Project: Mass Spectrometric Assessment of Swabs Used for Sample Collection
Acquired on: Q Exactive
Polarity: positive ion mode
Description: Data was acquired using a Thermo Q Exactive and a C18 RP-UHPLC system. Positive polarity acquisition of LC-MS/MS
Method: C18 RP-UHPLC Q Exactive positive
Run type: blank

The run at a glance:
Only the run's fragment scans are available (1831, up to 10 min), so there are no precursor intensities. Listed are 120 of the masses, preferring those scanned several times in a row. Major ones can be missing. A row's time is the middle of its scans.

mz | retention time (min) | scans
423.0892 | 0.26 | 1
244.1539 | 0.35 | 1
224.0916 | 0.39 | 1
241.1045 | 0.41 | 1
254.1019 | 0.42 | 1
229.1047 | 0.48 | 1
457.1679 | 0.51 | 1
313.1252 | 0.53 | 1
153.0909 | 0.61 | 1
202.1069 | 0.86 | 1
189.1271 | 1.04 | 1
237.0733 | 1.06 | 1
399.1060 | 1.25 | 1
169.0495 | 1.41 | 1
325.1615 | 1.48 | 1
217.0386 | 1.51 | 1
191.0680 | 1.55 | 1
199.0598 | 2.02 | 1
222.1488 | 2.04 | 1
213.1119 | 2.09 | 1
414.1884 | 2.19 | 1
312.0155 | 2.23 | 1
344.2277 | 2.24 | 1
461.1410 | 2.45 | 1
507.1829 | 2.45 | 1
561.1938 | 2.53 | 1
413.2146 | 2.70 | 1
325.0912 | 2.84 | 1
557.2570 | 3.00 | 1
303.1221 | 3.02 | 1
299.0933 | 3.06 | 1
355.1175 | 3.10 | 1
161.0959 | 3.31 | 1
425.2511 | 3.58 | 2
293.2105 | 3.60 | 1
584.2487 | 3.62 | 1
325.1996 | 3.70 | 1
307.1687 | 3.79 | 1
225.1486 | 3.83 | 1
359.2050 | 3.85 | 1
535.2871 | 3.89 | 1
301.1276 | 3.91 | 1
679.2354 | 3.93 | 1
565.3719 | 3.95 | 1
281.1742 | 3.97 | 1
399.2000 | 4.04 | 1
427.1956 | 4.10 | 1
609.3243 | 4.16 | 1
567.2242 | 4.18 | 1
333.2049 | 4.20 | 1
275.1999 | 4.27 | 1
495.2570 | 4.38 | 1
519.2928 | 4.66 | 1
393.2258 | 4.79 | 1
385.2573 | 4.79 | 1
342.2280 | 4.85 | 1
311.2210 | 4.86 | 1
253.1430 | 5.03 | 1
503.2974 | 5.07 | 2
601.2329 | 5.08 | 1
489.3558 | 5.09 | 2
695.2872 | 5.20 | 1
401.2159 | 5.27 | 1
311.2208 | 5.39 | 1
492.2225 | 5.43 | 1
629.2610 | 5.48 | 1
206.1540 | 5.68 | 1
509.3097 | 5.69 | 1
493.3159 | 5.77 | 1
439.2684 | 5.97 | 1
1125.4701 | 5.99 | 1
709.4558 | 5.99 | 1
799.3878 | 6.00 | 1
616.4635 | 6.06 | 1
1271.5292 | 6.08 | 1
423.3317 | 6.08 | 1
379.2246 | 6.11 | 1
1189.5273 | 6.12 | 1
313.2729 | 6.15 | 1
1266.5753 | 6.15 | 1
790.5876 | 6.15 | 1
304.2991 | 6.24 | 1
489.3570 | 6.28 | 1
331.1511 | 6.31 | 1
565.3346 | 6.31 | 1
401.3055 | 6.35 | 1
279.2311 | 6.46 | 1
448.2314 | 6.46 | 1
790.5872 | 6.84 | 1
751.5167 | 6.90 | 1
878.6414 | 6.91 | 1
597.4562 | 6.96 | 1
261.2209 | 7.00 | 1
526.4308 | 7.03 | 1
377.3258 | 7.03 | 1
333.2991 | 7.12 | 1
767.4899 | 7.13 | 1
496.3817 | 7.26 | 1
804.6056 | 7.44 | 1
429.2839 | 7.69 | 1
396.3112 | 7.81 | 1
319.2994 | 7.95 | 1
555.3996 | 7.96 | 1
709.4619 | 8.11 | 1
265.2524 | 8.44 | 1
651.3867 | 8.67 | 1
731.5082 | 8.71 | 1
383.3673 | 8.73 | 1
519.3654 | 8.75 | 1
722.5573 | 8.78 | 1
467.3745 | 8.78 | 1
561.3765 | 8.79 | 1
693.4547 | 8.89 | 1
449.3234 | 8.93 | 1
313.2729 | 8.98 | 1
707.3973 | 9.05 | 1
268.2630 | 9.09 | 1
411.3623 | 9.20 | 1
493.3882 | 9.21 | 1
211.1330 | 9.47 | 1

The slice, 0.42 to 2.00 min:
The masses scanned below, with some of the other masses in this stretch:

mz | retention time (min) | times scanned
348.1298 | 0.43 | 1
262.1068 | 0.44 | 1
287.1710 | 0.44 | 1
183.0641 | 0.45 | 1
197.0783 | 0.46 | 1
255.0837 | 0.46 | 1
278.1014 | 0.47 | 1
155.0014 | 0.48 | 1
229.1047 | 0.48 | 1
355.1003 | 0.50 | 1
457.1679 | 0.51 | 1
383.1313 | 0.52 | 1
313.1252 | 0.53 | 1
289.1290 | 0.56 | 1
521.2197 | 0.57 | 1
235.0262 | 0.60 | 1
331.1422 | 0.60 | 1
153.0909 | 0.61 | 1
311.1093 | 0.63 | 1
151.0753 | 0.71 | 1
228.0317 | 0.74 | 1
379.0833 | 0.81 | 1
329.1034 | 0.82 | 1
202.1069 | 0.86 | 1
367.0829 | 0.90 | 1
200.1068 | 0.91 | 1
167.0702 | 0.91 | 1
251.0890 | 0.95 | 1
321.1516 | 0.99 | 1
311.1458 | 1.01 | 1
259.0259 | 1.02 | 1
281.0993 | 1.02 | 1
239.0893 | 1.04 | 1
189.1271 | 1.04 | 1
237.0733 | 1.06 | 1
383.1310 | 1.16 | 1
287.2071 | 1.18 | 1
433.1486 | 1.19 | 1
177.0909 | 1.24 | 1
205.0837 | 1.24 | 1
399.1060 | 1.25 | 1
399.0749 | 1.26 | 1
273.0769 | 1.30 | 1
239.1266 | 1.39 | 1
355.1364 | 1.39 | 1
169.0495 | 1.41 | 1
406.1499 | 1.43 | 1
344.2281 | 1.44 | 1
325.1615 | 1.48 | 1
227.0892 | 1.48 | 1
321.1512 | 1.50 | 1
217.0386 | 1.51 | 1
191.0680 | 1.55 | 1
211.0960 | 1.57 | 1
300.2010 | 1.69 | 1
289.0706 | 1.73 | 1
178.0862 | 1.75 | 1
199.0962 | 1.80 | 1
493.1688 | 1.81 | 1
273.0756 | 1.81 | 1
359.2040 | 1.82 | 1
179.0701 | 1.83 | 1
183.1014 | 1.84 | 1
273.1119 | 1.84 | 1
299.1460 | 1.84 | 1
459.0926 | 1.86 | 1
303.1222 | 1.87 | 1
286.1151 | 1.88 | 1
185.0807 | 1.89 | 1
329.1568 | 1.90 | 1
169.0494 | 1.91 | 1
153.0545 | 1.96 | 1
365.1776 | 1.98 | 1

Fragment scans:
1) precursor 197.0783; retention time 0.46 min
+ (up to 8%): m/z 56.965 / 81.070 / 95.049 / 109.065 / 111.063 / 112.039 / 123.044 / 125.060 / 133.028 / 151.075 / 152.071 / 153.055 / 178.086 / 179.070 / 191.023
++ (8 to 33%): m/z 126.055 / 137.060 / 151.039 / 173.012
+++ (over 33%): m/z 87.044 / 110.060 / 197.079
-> Ion formula C8H14NaO4+; adduct and structure open. Another ion of the same compound would help confirm this.

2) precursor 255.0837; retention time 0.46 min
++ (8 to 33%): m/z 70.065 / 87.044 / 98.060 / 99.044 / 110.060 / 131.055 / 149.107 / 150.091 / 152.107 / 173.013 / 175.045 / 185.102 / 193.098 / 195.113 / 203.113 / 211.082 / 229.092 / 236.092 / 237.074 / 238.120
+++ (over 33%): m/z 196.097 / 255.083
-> Precursor loses H2O to 237.074. By mass alone: 150.091 C9H12NO+, 110.060 C6H8NO+, 99.044 C5H7O2+, 98.060 C5H8NO+, 87.044 C4H7O2+, 70.065 C4H8N+. Possible markers: 70.065 (proline immonium). No confident formula. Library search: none.

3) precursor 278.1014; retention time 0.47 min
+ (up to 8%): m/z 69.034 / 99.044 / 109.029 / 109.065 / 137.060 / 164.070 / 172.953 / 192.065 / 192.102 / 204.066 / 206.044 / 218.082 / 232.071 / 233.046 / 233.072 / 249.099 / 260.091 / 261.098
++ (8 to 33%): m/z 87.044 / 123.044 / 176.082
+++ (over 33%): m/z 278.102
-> Tentative composition C14H16NO5+. (p = 0.70).
Peaks:
- 69.034: C4H5O+
- 87.044: C4H7O2+
- 99.044: C5H7O2+
- 109.029: C6H5O2+
- 109.065: C7H9O+
- 123.044: C7H7O2+
- 137.060: C8H9O2+
- 164.070: C9H10NO2+
- 192.065: C10H10NO3+ loss of C4H6O2
- 192.102: C11H14NO2+ loss of C3H2O3
- 204.066: C11H10NO3+ loss of C3H6O2
- 206.044: C10H8NO4+ loss of C4H8O
- 218.082: C12H12NO3+ loss of C2H4O2
- 260.091: C14H14NO4+ loss of H2O
- 278.102: C14H16NO5+ (precursor)

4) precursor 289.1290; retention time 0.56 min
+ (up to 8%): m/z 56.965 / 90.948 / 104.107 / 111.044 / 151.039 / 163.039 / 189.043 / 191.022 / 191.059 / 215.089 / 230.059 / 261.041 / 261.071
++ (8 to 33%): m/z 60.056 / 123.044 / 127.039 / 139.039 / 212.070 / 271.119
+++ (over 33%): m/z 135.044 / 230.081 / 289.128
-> Likely formula C14H16N4O3 ([M+H]+, ion C14H17N4O3+). (p = 0.74).
Peaks:
- 111.044: C6H7O2+
- 123.044: C7H7O2+
- 127.039: C6H7O3+
- 135.044: C8H7O2+
- 139.039: C7H7O3+
- 151.039: C8H7O3+
- 163.039: C9H7O3+
- 191.059: C10H9NO3+•
- 212.070: C13H10NO2+ loss of CH7N3O
- 230.081: C13H12NO3+ loss of CH5N3
- 271.119: C14H15N4O2+ loss of H2O
- 289.128: C14H17N4O3+ (precursor)

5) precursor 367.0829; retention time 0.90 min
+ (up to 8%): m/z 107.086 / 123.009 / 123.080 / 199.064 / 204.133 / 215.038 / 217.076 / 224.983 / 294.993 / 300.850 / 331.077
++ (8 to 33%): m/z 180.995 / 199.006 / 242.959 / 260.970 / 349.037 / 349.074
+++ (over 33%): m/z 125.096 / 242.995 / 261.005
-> By mass alone: 107.086 C8H11+. No confident formula. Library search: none.

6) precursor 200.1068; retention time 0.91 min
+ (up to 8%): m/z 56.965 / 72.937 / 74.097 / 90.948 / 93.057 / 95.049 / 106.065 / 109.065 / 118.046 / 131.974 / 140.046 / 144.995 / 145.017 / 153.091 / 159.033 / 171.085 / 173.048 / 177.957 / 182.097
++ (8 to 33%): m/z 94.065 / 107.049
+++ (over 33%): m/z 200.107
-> Likely formula C13H13NO ([M+H]+, ion C13H14NO+). (p = 0.97).
Peaks:
- 93.057: C6H7N+•
- 94.065: C6H8N+
- 95.049: C6H7O+
- 106.065: C7H8N+ loss of C6H6O
- 107.049: C7H7O+ loss of C6H7N
- 182.097: C13H12N+ loss of H2O
- 200.107: C13H14NO+ (precursor)

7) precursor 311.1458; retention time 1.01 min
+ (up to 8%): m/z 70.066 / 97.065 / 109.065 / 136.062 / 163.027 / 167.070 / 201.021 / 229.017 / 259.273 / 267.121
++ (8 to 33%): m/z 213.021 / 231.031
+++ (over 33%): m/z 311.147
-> By mass alone: 136.062 C5H6N5+, 97.065 C6H9O+, 70.066 C4H8N+. Possible markers: 136.062 (protonated adenine), 70.066 (proline immonium). No confident formula. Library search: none.

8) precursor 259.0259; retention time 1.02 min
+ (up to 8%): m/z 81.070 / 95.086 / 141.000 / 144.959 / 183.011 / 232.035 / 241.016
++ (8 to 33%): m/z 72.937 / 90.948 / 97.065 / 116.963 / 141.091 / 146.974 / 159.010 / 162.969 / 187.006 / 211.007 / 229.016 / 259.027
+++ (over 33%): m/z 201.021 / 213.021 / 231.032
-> Reads as iron adduct ion (FeC9H15O5+). (p = 0.85)

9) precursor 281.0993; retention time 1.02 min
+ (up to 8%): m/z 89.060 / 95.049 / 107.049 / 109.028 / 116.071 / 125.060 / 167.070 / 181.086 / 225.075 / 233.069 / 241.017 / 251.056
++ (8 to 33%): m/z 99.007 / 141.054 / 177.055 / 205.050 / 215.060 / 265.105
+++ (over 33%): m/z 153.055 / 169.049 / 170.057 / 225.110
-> Tentative composition C12H18NaO6+. (p = 0.51).
Peaks:
- 89.060: C4H9O2+
- 95.049: C6H7O+
- 99.007: C4H3O3+
- 107.049: C7H7O+
- 109.028: C6H5O2+
- 125.060: C7H9O2+
- 141.054: C7H9O3+
- 153.055: C8H9O3+
- 167.070: C9H11O3+
- 169.049: C8H9O4+
- 170.057: C8H10O4+•
- 177.055: C10H9O3+
- 181.086: C10H13O3+
- 225.110: C10H18NaO4+ loss of C2O2

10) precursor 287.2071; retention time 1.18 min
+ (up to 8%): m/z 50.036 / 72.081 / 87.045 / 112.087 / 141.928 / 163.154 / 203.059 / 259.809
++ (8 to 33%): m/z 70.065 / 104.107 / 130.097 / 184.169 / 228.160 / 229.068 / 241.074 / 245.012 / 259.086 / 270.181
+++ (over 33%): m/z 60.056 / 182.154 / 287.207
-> Likely formula C13H26N4O3 ([M+H]+, ion C13H27N4O3+). (p = 0.74). Likely class: Carboxylic acids and derivatives.
Peaks:
- 70.065: C4H8N+
- 72.081: C4H10N+
- 87.045: C4H7O2+
- 104.107: C5H14NO+
- 112.087: C5H10N3+
- 130.097: C5H12N3O+
- 182.154: C11H20NO+
- 184.169: C11H22NO+
- 228.160: C12H22NO3+ loss of CH5N3
- 270.181: C13H24N3O3+ loss of NH3
- 287.207: C13H27N4O3+ (precursor)

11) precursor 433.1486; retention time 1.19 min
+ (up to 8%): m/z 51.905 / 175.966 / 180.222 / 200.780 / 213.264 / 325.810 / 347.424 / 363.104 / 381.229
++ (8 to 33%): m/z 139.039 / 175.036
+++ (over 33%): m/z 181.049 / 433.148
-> Tentative composition C22H25O9+. (p = 0.64).
Peaks:
- 139.039: C7H7O3+
- 181.049: C9H9O4+
- 433.148: C22H25O9+ (precursor)

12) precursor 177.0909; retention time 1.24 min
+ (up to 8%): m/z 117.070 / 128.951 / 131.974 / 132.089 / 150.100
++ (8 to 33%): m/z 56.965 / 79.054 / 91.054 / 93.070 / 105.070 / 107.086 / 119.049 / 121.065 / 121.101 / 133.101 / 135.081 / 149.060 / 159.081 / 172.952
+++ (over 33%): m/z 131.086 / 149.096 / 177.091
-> Ion formula C11H13O2+; adduct and structure open. (p = 1.00).
Peaks:
- 79.054: C6H7+ loss of C5H6O2
- 91.054: C7H7+ loss of C4H6O2
- 93.070: C7H9+ loss of C4H4O2
- 105.070: C8H9+ loss of C3H4O2
- 107.086: C8H11+ loss of C3H2O2
- 117.070: C9H9+ loss of C2H4O2
- 119.049: C8H7O+ loss of C3H6O
- 121.065: C8H9O+ loss of C3H4O
- 131.086: C10H11+ loss of CH2O2
- 135.081: C9H11O+ loss of C2H2O
- 149.060: C9H9O2+ loss of C2H4
- 149.096: C10H13O+ loss of CO
- 159.081: C11H11O+ loss of H2O
- 177.091: C11H13O2+ (precursor)

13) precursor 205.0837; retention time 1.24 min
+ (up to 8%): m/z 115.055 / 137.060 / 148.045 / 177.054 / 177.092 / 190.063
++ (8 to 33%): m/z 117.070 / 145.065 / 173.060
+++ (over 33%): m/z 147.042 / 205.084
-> Ion formula C10H14NaO3+; adduct and structure open. (p = 0.96).
Peaks:
- 115.055: C9H7+
- 117.070: C9H9+
- 145.065: C10H9O+
- 147.042: C7H8NaO2+ loss of C3H6O
- 205.084: C10H14NaO3+ (precursor)
Chance of each structure for C10H14O3 [M+Na]+:
- 0.08 2,2,6-trimethyl-7,7a-dihydro-3aH-1,3-benzodioxol-4-one, CC1=CC(=O)C2OC(C)(C)OC2C1
- 0.05 2,2-dimethyl-4,4a,8,8a-tetrahydro-1,3-benzodioxin-5-one, CC1(C)OCC2C(=O)C=CCC2O1
- 0.04 2,2,3a-trimethyl-4,7a-dihydro-1,3-benzodioxol-5-one, CC1(C)OC2C=CC(=O)CC2(C)O1
- 0.04 2,2,7a-trimethyl-3a,4-dihydro-1,3-benzodioxol-5-one, CC1(C)OC2CC(=O)C=CC2(C)O1
- 0.79 none of these

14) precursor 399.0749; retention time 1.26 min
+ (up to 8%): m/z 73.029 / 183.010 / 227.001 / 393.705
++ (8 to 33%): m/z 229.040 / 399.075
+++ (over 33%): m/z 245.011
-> Tentative formulas, best first: C18H15N4O5S+, score 0.38. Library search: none.

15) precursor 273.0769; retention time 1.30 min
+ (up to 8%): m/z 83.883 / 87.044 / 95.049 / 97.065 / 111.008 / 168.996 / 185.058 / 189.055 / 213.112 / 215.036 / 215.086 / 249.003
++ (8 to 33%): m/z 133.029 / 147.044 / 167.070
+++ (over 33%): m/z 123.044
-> Likely formula C15H12O5 ([M+H]+, ion C15H13O5+). (p = 0.84).
Peaks:
- 95.049: C6H7O+
- 111.008: C5H3O3+
- 123.044: C7H7O2+
- 133.029: C8H5O2+
- 147.044: C9H7O2+
- 189.055: C11H9O3+ loss of C4H4O2

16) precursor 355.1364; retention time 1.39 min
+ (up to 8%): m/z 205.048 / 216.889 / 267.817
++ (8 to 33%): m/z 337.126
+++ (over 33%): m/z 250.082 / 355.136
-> Precursor loses H2O to 337.126. No confident formula. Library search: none.

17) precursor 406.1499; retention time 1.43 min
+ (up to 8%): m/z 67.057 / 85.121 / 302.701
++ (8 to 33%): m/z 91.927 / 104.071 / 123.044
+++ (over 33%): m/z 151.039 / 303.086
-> Likely formula C20H23NO8 ([M+H]+, ion C20H24NO8+). (p = 0.91). Likely class: Flavonoids.
Peaks:
- 104.071: C4H10NO2+
- 123.044: C7H7O2+
- 151.039: C8H7O3+
- 303.086: C16H15O6+
Chance of each structure for C20H23NO8 [M+H]+:
- 0.20 O=C(O)CCCNCc1c(O)cc(O)c2c1OC(c1ccc(O)c(O)c1)C(O)C2 (in silico)
- 0.80 none of these

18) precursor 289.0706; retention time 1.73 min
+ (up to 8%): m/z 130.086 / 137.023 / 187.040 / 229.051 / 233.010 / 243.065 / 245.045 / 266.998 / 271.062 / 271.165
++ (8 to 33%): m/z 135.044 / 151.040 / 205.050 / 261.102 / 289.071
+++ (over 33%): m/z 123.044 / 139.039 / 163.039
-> Likely formula C15H12O6 ([M+H]+, ion C15H13O6+). (p = 0.95).
Peaks:
- 123.044: C7H7O2+
- 135.044: C8H7O2+
- 139.039: C7H7O3+
- 151.040: C8H7O3+
- 163.039: C9H7O3+
- 187.040: C11H7O3+
- 205.050: C11H9O4+ loss of C4H4O2
- 245.045: C13H9O5+ loss of C2H4O
- 289.071: C15H13O6+ (precursor)
Chance of each structure:
- 0.11 O=C1Cc2c(O)cc(O)cc2OC1c1ccc(O)c(O)c1 as [M+H]+
- 0.06 Leucocyanidin, Oc1cc(O)c2c(c1)OC(c1ccc(O)c(O)c1)C(O)C2O as [M+H-H2O]+
- 0.83 none of these

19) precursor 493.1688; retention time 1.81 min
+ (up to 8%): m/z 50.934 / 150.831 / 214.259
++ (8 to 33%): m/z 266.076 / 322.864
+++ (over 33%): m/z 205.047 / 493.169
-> Tentative formulas, best first: C22H30NaO11+, score 0.10. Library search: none.

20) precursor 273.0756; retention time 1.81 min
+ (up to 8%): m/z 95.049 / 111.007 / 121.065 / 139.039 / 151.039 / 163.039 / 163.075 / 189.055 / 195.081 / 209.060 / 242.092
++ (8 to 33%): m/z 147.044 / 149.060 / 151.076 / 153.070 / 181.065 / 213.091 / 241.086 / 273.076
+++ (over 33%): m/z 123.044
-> Ion formula C15H13O5+; adduct and structure open. (p = 0.97).
Peaks:
- 95.049: C6H7O+
- 111.007: C5H3O3+
- 121.065: C8H9O+
- 123.044: C7H7O2+
- 147.044: C9H7O2+
- 149.060: C9H9O2+
- 151.039: C8H7O3+
- 153.070: C12H9+
- 163.039: C9H7O3+
- 181.065: C13H9O+ loss of C2H4O4
- 189.055: C11H9O3+ loss of C4H4O2
- 209.060: C14H9O2+ loss of CH2O2 + H2O
- 273.076: C15H13O5+ (precursor)

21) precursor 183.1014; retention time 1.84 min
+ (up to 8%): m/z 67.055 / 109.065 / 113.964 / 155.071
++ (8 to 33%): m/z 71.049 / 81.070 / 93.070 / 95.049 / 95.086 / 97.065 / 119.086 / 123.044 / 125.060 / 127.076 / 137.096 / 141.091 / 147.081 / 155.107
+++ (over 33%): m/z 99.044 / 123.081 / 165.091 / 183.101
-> Ion formula C10H15O3+; adduct and structure open. (p = 1.00).
Peaks:
- 67.055: C5H7+
- 71.049: C4H7O+
- 81.070: C6H9+
- 93.070: C7H9+ loss of C3H6O3
- 95.049: C6H7O+ loss of C4H8O2
- 95.086: C7H11+ loss of C3H4O3
- 97.065: C6H9O+ loss of C4H6O2
- 99.044: C5H7O2+ loss of C5H8O
- 109.065: C7H9O+ loss of C3H6O2
- 119.086: C9H11+ loss of CH2O2 + H2O
- 123.044: C7H7O2+ loss of C3H8O
- 125.060: C7H9O2+ loss of C3H6O
- 127.076: C7H11O2+ loss of C3H4O
- 137.096: C9H13O+ loss of CH2O2
- 141.091: C8H13O2+ loss of C2H2O
- 147.081: C10H11O+ loss of 2 H2O
- 155.071: C8H11O3+ loss of C2H4
- 155.107: C9H15O2+ loss of CO
- 165.091: C10H13O2+ loss of H2O
- 183.101: C10H15O3+ (precursor)

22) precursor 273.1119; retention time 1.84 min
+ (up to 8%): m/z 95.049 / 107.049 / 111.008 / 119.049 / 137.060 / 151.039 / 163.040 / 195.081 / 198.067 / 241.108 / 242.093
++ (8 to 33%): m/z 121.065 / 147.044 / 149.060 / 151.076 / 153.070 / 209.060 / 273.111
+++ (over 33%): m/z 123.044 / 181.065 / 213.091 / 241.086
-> Likely formula C16H16O4 ([M+H]+, ion C16H17O4+). (p = 0.99). Likely class: Stilbenes.
Peaks:
- 95.049: C6H7O+
- 121.065: C8H9O+
- 123.044: C7H7O2+
- 147.044: C9H7O2+
- 149.060: C9H9O2+
- 151.076: C9H11O2+
- 153.070: C12H9+
- 181.065: C13H9O+ loss of C3H8O3
- 195.081: C14H11O+ loss of C2H6O3
- 209.060: C14H9O2+
- 213.091: C14H13O2+ loss of C2H4O2
- 241.086: C15H13O3+ loss of CH4O
- 273.111: C16H17O4+ (precursor)

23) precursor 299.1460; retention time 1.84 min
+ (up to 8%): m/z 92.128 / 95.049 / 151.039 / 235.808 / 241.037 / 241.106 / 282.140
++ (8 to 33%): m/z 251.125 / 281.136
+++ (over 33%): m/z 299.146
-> Likely formula C13H24O6 ([M+Na]+, ion C13H24NaO6+). (p = 0.93).
Peaks:
- 95.049: C6H7O+
- 151.039: C8H7O3+
- 251.125: C12H20NaO4+ loss of CH4O2
- 281.136: C13H22NaO5+ loss of H2O
- 299.146: C13H24NaO6+ (precursor)

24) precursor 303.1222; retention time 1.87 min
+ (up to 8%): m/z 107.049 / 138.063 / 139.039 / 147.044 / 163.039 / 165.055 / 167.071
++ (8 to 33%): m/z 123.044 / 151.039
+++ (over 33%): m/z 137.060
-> Likely formula C17H18O5 ([M+H]+, ion C17H19O5+). (p = 0.96).
Peaks:
- 107.049: C7H7O+
- 123.044: C7H7O2+
- 137.060: C8H9O2+
- 147.044: C9H7O2+
- 151.039: C8H7O3+
- 163.039: C9H7O3+

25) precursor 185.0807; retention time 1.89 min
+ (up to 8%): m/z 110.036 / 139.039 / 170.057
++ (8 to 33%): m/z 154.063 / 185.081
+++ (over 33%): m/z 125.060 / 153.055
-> C9H12O4, seen as [M+H]+. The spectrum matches 3,4,5-Trimethoxyphenol, COc1cc(O)cc(OC)c1OC (MSI level 2). Class: Benzenoids > Phenols.
Peaks:
- 125.060: C7H9O2+ loss of C2H4O2
- 139.039: C7H7O3+ loss of C2H6O
- 153.055: C8H9O3+ loss of CH4O
- 154.063: C8H10O3+•
- 185.081: C9H13O4+ (precursor)

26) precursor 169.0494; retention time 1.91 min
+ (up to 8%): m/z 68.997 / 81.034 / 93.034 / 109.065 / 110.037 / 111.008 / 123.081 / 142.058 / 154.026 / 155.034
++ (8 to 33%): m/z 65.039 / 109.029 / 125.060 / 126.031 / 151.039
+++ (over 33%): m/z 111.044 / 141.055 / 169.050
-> Ion formula C8H9O4+; adduct and structure open. (p = 1.00).
Peaks:
- 65.039: C5H5+
- 81.034: C5H5O+ loss of C3H4O3
- 93.034: C6H5O+ loss of C2H4O3
- 109.029: C6H5O2+ loss of C2H4O2
- 111.008: C5H3O3+ loss of C3H6O
- 111.044: C6H7O2+ loss of C2H2O2
- 125.060: C7H9O2+ loss of CO2
- 126.031: C6H6O3+•
- 141.055: C7H9O3+ loss of CO
- 151.039: C8H7O3+ loss of H2O
- 169.050: C8H9O4+ (precursor)

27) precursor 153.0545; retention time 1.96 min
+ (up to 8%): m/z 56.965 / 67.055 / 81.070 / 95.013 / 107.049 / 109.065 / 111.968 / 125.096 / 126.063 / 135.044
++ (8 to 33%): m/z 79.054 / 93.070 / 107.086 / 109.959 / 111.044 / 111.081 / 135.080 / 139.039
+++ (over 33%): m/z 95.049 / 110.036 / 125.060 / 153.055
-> Ion formula C8H9O3+; adduct and structure open. (p = 1.00).
Peaks:
- 67.055: C5H7+ loss of C3H2O3
- 79.054: C6H7+ loss of C2H2O3
- 81.070: C6H9+ loss of C2O3
- 95.013: C5H3O2+ loss of C3H6O
- 95.049: C6H7O+ loss of C2H2O2
- 107.049: C7H7O+ loss of CH2O2
- 109.065: C7H9O+ loss of CO2
- 110.036: C6H6O2+•
- 111.044: C6H7O2+ loss of C2H2O
- 125.060: C7H9O2+ loss of CO
- 135.044: C8H7O2+ loss of H2O
- 139.039: C7H7O3+ loss of CH2
- 153.055: C8H9O3+ (precursor)

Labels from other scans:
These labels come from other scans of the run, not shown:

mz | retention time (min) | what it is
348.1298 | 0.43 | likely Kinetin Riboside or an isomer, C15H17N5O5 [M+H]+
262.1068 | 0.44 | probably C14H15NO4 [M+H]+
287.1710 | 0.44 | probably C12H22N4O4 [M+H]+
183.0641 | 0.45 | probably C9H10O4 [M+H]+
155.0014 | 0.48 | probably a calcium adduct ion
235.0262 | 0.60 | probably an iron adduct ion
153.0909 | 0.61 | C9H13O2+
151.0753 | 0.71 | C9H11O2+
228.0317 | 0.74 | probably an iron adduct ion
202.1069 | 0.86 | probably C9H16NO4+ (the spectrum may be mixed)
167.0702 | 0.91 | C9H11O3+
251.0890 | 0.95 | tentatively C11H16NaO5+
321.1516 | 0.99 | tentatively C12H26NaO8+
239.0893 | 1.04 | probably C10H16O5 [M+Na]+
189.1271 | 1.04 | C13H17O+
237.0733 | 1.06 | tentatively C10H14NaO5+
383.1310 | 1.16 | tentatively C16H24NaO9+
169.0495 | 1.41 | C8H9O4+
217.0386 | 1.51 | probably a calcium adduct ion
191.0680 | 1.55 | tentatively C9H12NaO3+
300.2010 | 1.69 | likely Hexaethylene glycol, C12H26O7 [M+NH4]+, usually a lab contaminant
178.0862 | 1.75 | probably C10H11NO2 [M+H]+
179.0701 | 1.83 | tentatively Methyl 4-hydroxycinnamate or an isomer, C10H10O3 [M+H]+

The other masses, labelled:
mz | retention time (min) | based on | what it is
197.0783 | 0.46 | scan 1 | probably C8H14NaO4+
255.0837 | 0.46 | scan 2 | unlabelled
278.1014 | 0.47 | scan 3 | tentatively C14H16NO5+
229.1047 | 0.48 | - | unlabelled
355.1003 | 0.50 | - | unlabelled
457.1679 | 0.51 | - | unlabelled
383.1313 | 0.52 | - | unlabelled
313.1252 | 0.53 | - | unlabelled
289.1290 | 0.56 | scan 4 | probably C14H16N4O3 [M+H]+
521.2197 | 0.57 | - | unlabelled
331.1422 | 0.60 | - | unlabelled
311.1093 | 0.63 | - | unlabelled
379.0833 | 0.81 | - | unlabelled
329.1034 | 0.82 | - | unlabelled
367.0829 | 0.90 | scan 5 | unlabelled
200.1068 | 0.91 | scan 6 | probably C13H13NO [M+H]+
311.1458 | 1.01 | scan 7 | unlabelled
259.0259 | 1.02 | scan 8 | probably an iron adduct ion
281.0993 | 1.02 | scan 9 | tentatively C12H18NaO6+
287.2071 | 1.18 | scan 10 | probably C13H26N4O3 [M+H]+
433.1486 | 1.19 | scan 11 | tentatively C22H25O9+
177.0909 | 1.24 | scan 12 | C11H13O2+
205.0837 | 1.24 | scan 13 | C10H14NaO3+
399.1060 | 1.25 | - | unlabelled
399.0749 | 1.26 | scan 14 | unlabelled
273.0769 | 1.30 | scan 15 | probably C15H12O5 [M+H]+
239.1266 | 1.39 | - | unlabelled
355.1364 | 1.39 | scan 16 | unlabelled
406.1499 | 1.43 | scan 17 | probably C20H23NO8 [M+H]+
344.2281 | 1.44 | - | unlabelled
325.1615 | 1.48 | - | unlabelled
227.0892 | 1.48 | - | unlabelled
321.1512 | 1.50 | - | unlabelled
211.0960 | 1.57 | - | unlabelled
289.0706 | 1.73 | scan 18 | probably C15H12O6 [M+H]+
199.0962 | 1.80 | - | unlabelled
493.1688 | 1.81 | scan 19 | unlabelled
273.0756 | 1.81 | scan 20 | C15H13O5+
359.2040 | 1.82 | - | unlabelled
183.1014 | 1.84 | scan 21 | C10H15O3+
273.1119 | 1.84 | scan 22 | probably C16H16O4 [M+H]+
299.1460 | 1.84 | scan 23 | probably C13H24O6 [M+Na]+
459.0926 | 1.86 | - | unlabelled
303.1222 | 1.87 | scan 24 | probably C17H18O5 [M+H]+
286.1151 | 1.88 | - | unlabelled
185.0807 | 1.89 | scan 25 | putatively 3,4,5-Trimethoxyphenol, C9H12O4 [M+H]+
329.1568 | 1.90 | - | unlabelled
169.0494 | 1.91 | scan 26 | C8H9O4+
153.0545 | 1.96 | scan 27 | C8H9O3+
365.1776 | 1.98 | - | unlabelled